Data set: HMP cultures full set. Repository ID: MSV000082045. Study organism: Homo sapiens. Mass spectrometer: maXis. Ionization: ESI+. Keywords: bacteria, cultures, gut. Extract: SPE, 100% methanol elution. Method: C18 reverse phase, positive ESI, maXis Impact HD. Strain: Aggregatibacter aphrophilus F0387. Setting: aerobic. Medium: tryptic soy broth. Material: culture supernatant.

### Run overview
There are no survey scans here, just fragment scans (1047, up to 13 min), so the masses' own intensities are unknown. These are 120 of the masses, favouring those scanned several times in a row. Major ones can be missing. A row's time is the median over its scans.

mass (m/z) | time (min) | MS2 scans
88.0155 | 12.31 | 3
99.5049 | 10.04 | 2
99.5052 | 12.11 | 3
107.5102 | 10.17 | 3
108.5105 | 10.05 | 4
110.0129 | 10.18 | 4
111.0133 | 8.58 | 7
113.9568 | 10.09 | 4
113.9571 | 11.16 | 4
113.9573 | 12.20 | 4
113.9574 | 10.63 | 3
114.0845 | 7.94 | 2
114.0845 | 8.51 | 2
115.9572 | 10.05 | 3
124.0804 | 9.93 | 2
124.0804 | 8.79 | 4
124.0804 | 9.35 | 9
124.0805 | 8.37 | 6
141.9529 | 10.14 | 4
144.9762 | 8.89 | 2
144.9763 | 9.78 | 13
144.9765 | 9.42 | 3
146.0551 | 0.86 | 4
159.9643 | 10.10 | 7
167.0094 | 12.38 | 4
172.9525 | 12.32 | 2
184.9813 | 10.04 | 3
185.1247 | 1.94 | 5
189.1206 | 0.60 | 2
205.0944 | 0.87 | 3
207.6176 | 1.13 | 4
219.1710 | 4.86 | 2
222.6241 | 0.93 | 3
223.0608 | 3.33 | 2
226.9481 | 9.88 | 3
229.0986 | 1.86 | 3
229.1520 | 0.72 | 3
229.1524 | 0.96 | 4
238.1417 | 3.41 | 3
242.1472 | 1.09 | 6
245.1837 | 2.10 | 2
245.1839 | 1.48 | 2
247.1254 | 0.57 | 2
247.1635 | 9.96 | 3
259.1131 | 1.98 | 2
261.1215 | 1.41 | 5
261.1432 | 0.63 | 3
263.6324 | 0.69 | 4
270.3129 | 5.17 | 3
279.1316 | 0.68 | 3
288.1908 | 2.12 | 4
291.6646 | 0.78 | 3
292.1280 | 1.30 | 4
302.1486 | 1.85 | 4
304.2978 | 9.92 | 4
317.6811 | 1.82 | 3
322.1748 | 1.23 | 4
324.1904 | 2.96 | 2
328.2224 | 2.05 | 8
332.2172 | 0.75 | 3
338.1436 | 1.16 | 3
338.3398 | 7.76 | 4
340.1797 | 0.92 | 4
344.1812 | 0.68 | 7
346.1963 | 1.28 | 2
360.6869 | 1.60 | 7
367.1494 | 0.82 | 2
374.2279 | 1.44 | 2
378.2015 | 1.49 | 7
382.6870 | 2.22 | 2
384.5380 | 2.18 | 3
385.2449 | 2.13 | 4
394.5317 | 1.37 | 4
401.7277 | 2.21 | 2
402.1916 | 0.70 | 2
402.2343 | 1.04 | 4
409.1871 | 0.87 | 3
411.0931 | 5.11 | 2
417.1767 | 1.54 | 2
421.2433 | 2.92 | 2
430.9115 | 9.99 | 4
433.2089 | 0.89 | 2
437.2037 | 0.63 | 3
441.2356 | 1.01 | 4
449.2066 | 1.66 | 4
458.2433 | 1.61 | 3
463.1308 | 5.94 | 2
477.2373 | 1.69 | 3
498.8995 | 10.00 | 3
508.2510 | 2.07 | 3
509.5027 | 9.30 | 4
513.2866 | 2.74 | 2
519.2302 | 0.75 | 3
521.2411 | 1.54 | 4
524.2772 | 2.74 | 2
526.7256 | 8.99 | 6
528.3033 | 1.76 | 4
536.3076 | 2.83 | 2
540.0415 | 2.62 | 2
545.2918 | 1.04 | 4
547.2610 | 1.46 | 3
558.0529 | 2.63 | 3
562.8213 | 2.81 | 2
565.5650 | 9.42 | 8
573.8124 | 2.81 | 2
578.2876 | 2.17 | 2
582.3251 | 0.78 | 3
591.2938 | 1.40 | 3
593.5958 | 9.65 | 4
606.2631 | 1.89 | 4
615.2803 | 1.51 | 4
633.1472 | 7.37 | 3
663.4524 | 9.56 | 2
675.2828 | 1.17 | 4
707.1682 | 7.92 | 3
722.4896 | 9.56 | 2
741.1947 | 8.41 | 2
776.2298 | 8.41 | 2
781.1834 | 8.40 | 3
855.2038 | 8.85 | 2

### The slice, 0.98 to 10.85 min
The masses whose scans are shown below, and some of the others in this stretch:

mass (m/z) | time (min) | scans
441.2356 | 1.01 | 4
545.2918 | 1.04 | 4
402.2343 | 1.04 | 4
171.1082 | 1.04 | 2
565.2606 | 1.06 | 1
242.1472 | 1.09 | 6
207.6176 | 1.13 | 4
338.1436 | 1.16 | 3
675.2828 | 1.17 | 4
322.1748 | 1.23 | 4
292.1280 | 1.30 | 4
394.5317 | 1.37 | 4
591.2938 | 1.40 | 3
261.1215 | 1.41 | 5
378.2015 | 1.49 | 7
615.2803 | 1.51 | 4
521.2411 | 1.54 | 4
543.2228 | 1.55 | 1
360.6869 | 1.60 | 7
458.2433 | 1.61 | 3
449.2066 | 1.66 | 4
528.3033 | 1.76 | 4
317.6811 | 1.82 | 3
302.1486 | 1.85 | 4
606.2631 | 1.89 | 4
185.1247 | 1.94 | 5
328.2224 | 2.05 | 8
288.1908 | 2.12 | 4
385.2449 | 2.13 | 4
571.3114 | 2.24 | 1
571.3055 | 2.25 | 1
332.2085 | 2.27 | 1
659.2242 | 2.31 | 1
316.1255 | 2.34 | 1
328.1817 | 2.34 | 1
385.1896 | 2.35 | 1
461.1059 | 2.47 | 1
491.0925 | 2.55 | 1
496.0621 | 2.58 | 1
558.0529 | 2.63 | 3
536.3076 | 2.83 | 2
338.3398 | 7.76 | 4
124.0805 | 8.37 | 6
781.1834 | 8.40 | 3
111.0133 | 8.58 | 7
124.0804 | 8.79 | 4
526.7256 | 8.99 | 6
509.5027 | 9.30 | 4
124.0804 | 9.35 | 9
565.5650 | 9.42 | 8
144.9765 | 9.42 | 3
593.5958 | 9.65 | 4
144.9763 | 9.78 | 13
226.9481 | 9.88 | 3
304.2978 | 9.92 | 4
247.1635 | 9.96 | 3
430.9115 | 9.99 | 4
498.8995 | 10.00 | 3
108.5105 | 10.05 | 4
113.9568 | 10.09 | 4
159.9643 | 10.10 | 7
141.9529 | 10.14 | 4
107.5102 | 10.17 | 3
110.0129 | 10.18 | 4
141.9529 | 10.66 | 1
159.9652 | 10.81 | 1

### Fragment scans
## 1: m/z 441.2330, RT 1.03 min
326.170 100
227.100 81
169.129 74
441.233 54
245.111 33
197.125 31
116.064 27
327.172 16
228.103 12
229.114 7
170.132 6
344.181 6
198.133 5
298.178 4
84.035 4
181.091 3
C20H33N4O7+; most likely C20H32N4O7 as [M+H]+. No structure assigned. Estimated probability 0.98.
Structure candidates for C20H32N4O7 [M+H]+, most likely first:
15% CC(C)C(NC(=O)C1CCCN1)C(=O)NC(CCC(=O)O)C(=O)N1CCCC1C(=O)O (in silico)
85% not listed

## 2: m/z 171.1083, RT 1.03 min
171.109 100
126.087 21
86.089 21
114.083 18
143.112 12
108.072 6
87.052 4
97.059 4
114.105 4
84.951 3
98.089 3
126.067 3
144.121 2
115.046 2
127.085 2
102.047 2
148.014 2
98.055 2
Neutral losses: CO to 143.112, CH3NO to 126.087, C4H8 to 115.046.

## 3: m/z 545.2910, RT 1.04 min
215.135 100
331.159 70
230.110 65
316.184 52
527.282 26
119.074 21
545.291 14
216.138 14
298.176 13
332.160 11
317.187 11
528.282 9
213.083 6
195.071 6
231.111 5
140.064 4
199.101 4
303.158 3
Neutral losses: H2O to 527.282. C23H41N6O9+; most likely C23H40N6O9 as [M+H]+. No structure assigned. Estimated probability 0.96.
Structure candidates for C23H40N6O9 [M+H]+, most likely first:
22% CC(C)C(NC(=O)C1CCCN1C(=O)C(NC(=O)C(CCC(N)=O)NC(=O)C(N)C(C)O)C(C)O)C(=O)O (in silico)
78% not listed

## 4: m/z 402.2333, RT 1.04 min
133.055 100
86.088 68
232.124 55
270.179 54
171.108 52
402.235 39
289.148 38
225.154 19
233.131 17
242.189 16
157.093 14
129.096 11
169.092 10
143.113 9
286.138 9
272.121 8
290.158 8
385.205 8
Tentative composition C17H32N5O6+. A better scan would help confirm this.

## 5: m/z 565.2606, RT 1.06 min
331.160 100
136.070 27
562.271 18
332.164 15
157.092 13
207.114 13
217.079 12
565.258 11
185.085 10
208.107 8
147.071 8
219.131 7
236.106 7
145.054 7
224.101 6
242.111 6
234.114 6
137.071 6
C25H37N6O9+; most likely C25H36N6O9 as [M+H]+. No structure assigned. Estimated probability 0.91. Class: Polypeptides. A better scan would help confirm this.
Structure candidates for C25H36N6O9 [M+H]+, most likely first:
9% CC(N)C(=O)NC(Cc1ccc(O)cc1)C(=O)N1CCCC1C(=O)NC(CO)C(=O)NCC(=O)NC(C)C(=O)O (in silico)
3% CC(NC(=O)CNC(=O)C(CO)NC(=O)C1CCCN1C(=O)C(C)NC(=O)C(N)Cc1ccc(O)cc1)C(=O)O (in silico)
88% not listed

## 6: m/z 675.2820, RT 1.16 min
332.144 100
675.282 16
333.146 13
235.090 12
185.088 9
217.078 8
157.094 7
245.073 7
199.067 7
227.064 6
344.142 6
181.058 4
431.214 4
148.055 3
C27H43N6O14+; most likely C27H42N6O14 as [M+H]+. No structure assigned. Estimated probability 0.98. Class: Polypeptides.

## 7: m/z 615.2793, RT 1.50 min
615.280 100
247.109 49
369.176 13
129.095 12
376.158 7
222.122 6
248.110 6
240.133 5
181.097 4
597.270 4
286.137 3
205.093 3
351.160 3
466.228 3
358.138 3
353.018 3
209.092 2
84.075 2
C26H43N6O9S+; most likely C26H42N6O9S as [M+H]+. No structure assigned. Estimated probability 0.93. Class: Polypeptides.
Structure candidates for C26H42N6O9S [M+H]+, most likely first:
23% CSCCC(NC(=O)C1CCCN1C(=O)C(CCC(=O)O)NC(=O)C(CCCCN)NC(=O)C1CCC(=O)N1)C(=O)O (in silico)
77% not listed

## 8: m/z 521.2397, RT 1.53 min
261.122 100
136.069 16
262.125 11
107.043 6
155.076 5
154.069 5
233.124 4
The ion is C28H33N4O6+. Estimated probability 1.00. Class: Carboxylic acids and derivatives.

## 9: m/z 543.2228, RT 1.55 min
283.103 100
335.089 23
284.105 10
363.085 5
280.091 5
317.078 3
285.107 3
The ion is C28H32N4NaO6+. Estimated probability 0.98. Class: Carboxylic acids and derivatives.

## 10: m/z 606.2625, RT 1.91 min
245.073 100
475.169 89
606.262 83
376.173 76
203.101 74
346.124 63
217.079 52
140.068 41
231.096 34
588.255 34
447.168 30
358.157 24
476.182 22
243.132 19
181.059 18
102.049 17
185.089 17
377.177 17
C24H40N5O13+; most likely C24H39N5O13 as [M+H]+. No structure assigned. Estimated probability 0.96.

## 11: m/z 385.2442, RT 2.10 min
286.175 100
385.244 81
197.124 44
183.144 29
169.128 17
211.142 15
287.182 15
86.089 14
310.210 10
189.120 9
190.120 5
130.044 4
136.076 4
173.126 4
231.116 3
C18H33N4O5+; most likely C18H32N4O5 as [M+H]+. No structure assigned. Estimated probability 0.96.
Structure candidates for C18H32N4O5 [M+H]+, most likely first:
7% CC(C)CC(NC(=O)C1CCCN1C(=O)C(N)C(C)C)C(=O)NCC(=O)O (in silico)
4% CCC(C)C(NC(=O)C1CCCN1C(=O)C(N)C(C)C)C(=O)NCC(=O)O (in silico)
89% not listed

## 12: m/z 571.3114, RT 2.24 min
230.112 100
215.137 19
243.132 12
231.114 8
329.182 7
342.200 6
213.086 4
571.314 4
C25H43N6O9+; most likely C25H42N6O9 as [M+H]+. No structure assigned. Estimated probability 0.99.
Structure candidates for C25H42N6O9 [M+H]+, most likely first:
49% CCC(C)C(NC(=O)C(N)CCC(=O)O)C(=O)NC(C(=O)N1CCCC1C(=O)NC(CC(N)=O)C(=O)O)C(C)C
51% not listed

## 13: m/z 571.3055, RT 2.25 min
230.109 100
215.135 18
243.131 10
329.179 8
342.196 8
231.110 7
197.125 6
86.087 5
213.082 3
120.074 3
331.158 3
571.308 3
C25H43N6O9+; most likely C25H42N6O9 as [M+H]+. No structure assigned. Estimated probability 0.97. Class: Polypeptides.
Structure candidates for C25H42N6O9 [M+H]+, most likely first:
49% CCC(C)C(NC(=O)C(N)CCC(=O)O)C(=O)NC(C(=O)N1CCCC1C(=O)NC(CC(N)=O)C(=O)O)C(C)C
51% not listed

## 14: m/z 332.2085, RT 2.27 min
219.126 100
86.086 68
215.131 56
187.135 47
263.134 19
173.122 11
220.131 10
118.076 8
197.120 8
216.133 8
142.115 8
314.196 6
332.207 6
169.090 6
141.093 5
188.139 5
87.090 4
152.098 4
Tentative composition C16H30NO6+. The call may need more than this one scan. Estimated probability 0.55.

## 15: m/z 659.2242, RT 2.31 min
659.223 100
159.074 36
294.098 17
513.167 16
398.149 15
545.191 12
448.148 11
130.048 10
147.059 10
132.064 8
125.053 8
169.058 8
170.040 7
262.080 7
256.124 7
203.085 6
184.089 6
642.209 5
Neutral losses: C6H10O4 to 513.167. Fragments with one fitting formula: 132.064 C5H10NO3+.

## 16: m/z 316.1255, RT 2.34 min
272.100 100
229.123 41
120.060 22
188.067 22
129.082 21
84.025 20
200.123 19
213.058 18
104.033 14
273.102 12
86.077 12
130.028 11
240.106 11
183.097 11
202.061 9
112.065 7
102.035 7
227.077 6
Fragments with one fitting formula: 104.033 C3H6NO3+, 102.035 C7H4N+.

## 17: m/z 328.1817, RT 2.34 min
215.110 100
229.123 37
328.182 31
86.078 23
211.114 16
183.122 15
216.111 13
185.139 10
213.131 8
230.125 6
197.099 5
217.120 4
Tentative composition C19H23FN3O+.

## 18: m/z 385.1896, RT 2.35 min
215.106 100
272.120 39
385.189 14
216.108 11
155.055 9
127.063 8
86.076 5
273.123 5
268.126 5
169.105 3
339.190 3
Tentative formulas, best first: C17H29N4O4S+ 0.09.

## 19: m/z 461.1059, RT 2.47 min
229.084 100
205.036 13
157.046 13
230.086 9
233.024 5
Tentative formulas, best first: C25H16F3N4S+ 0.17.

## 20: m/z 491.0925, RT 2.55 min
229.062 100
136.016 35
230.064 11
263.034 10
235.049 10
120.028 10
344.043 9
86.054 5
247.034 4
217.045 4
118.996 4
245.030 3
Tentative formulas, best first: C21H19N2O12+ 0.18.

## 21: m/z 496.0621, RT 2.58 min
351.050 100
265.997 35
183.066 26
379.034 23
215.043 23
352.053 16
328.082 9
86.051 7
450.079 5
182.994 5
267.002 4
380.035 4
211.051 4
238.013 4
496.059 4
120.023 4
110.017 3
Reads as metal adduct ion. Estimated probability 0.50.

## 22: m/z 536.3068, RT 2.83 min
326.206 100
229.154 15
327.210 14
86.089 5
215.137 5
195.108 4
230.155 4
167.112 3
C26H42N5O7+; most likely C26H41N5O7 as [M+H]+. No structure assigned. Estimated probability 0.94. Class: Polypeptides.
Structure candidates for C26H41N5O7 [M+H]+, most likely first:
10% CCC(C)C(NC(=O)C1CCCN1C(=O)C1CCCN1C(=O)C(NC(=O)C1CCC(=O)N1)C(C)C)C(=O)O (in silico)
6% CC(C)CC(NC(=O)C1CCCN1C(=O)C1CCCN1C(=O)C(NC(=O)C1CCC(=O)N1)C(C)C)C(=O)O (in silico)
84% not listed

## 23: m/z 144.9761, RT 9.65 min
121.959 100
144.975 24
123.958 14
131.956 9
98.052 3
Reads as inorganic or metal-containing ion. Estimated probability 0.80.

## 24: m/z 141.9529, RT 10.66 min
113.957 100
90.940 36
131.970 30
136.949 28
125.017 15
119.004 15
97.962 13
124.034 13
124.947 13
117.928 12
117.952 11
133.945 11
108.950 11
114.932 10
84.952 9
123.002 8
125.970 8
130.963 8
Reads as inorganic or metal-containing ion. A better scan would help confirm this. Estimated probability 0.62.

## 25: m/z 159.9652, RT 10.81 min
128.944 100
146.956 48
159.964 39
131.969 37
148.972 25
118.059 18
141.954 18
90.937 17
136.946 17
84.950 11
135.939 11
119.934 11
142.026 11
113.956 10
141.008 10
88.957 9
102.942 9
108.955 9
Neutral losses: H2O to 141.954, CO to 131.969.

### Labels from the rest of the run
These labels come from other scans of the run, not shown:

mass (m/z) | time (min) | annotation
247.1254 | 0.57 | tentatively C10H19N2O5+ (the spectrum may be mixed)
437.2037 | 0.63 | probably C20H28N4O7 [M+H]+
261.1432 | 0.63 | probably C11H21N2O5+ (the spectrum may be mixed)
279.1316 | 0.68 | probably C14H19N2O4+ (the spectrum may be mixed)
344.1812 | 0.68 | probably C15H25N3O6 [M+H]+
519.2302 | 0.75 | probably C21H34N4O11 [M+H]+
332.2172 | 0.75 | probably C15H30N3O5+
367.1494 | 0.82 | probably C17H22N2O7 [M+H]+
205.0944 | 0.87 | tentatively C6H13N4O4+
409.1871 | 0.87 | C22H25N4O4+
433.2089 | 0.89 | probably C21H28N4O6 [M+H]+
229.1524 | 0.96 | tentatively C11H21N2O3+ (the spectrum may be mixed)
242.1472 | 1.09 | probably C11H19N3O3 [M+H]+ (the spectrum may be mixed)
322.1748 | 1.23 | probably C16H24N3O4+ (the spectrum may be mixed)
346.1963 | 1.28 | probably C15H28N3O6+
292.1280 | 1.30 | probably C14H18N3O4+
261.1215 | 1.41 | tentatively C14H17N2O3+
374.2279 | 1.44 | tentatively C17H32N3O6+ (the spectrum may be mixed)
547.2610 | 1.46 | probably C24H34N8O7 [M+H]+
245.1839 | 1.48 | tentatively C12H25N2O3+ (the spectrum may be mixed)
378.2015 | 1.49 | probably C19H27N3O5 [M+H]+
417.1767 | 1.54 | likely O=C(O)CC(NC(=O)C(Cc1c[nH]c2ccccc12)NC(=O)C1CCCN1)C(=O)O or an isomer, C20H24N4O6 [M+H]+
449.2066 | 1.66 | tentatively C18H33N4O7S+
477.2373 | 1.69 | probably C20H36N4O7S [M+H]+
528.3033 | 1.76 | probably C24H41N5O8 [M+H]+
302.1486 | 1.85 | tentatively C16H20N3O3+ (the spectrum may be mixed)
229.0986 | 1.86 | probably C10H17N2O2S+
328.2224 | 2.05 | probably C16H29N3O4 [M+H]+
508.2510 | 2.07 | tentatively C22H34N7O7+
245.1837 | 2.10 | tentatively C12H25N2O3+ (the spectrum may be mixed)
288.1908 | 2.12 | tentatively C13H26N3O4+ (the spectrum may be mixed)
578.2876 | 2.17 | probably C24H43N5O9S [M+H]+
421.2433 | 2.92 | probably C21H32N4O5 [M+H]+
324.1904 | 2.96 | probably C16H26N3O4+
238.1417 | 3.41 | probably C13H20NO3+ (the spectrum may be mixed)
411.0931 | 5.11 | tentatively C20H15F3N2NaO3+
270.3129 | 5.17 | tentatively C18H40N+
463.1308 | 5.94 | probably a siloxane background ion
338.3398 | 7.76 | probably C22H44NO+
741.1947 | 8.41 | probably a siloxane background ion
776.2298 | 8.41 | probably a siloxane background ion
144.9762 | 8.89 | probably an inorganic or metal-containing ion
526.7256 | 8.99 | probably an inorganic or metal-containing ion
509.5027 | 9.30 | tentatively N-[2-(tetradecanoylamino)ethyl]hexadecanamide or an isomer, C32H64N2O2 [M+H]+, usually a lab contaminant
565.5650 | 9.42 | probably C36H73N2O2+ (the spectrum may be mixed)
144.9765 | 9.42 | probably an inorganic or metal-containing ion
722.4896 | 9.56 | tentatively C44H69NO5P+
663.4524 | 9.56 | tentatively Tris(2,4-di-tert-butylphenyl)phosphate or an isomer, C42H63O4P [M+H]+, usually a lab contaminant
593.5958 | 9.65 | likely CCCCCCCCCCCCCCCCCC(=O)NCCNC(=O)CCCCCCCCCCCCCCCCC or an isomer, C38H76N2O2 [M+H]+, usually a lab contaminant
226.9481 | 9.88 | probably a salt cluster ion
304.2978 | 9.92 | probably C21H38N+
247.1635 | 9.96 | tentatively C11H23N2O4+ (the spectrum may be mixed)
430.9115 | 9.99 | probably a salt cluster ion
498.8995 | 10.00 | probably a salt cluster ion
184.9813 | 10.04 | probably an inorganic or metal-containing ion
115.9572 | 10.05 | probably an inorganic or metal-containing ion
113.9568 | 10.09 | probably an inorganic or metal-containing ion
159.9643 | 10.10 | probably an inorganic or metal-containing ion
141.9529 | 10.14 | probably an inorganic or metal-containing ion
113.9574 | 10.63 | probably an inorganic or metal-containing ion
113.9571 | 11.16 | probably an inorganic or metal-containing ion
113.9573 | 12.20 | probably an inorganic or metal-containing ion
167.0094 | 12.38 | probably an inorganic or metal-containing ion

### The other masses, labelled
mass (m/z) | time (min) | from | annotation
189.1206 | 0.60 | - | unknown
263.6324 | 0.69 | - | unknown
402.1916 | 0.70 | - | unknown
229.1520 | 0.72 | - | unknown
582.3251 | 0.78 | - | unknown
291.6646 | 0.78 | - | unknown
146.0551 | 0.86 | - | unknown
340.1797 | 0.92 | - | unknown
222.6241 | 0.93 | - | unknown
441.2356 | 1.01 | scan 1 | probably C20H32N4O7 [M+H]+
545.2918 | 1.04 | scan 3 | probably C23H40N6O9 [M+H]+
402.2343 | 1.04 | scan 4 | tentatively C17H32N5O6+
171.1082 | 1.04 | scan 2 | unknown
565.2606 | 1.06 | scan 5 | probably C25H36N6O9 [M+H]+
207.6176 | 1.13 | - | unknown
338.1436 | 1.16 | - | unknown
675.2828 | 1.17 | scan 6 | probably C27H42N6O14 [M+H]+
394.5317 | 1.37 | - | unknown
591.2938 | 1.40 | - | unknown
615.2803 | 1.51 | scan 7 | probably C26H42N6O9S [M+H]+
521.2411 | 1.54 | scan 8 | C28H33N4O6+
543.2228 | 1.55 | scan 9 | C28H32N4NaO6+
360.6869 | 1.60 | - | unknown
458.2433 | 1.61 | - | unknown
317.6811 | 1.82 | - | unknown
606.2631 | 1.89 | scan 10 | probably C24H39N5O13 [M+H]+
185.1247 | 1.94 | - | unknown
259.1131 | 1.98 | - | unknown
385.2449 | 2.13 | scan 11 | probably C18H32N4O5 [M+H]+
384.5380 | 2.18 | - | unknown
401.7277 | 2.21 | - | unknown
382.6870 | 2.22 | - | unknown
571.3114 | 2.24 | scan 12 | probably C25H42N6O9 [M+H]+
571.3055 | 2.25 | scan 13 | probably C25H42N6O9 [M+H]+
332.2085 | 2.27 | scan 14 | tentatively C16H30NO6+
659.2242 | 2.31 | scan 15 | unknown
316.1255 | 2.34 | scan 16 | unknown
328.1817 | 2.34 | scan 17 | tentatively C19H23FN3O+
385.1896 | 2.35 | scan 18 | unknown
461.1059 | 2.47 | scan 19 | unknown
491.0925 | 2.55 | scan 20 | unknown
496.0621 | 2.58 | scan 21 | probably a metal adduct ion
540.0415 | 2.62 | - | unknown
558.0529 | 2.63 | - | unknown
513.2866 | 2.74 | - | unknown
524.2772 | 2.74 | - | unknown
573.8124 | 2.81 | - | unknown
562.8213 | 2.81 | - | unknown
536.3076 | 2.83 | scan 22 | probably C26H41N5O7 [M+H]+
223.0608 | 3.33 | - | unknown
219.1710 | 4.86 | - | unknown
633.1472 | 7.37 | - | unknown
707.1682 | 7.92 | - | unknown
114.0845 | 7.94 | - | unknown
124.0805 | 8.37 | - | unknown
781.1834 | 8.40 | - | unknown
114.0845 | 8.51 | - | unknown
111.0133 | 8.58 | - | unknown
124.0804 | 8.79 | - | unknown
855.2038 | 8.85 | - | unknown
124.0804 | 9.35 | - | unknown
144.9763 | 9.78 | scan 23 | probably an inorganic or metal-containing ion
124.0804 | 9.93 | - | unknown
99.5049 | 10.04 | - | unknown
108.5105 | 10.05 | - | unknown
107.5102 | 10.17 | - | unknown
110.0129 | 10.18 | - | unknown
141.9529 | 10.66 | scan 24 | probably an inorganic or metal-containing ion
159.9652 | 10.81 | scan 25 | unknown
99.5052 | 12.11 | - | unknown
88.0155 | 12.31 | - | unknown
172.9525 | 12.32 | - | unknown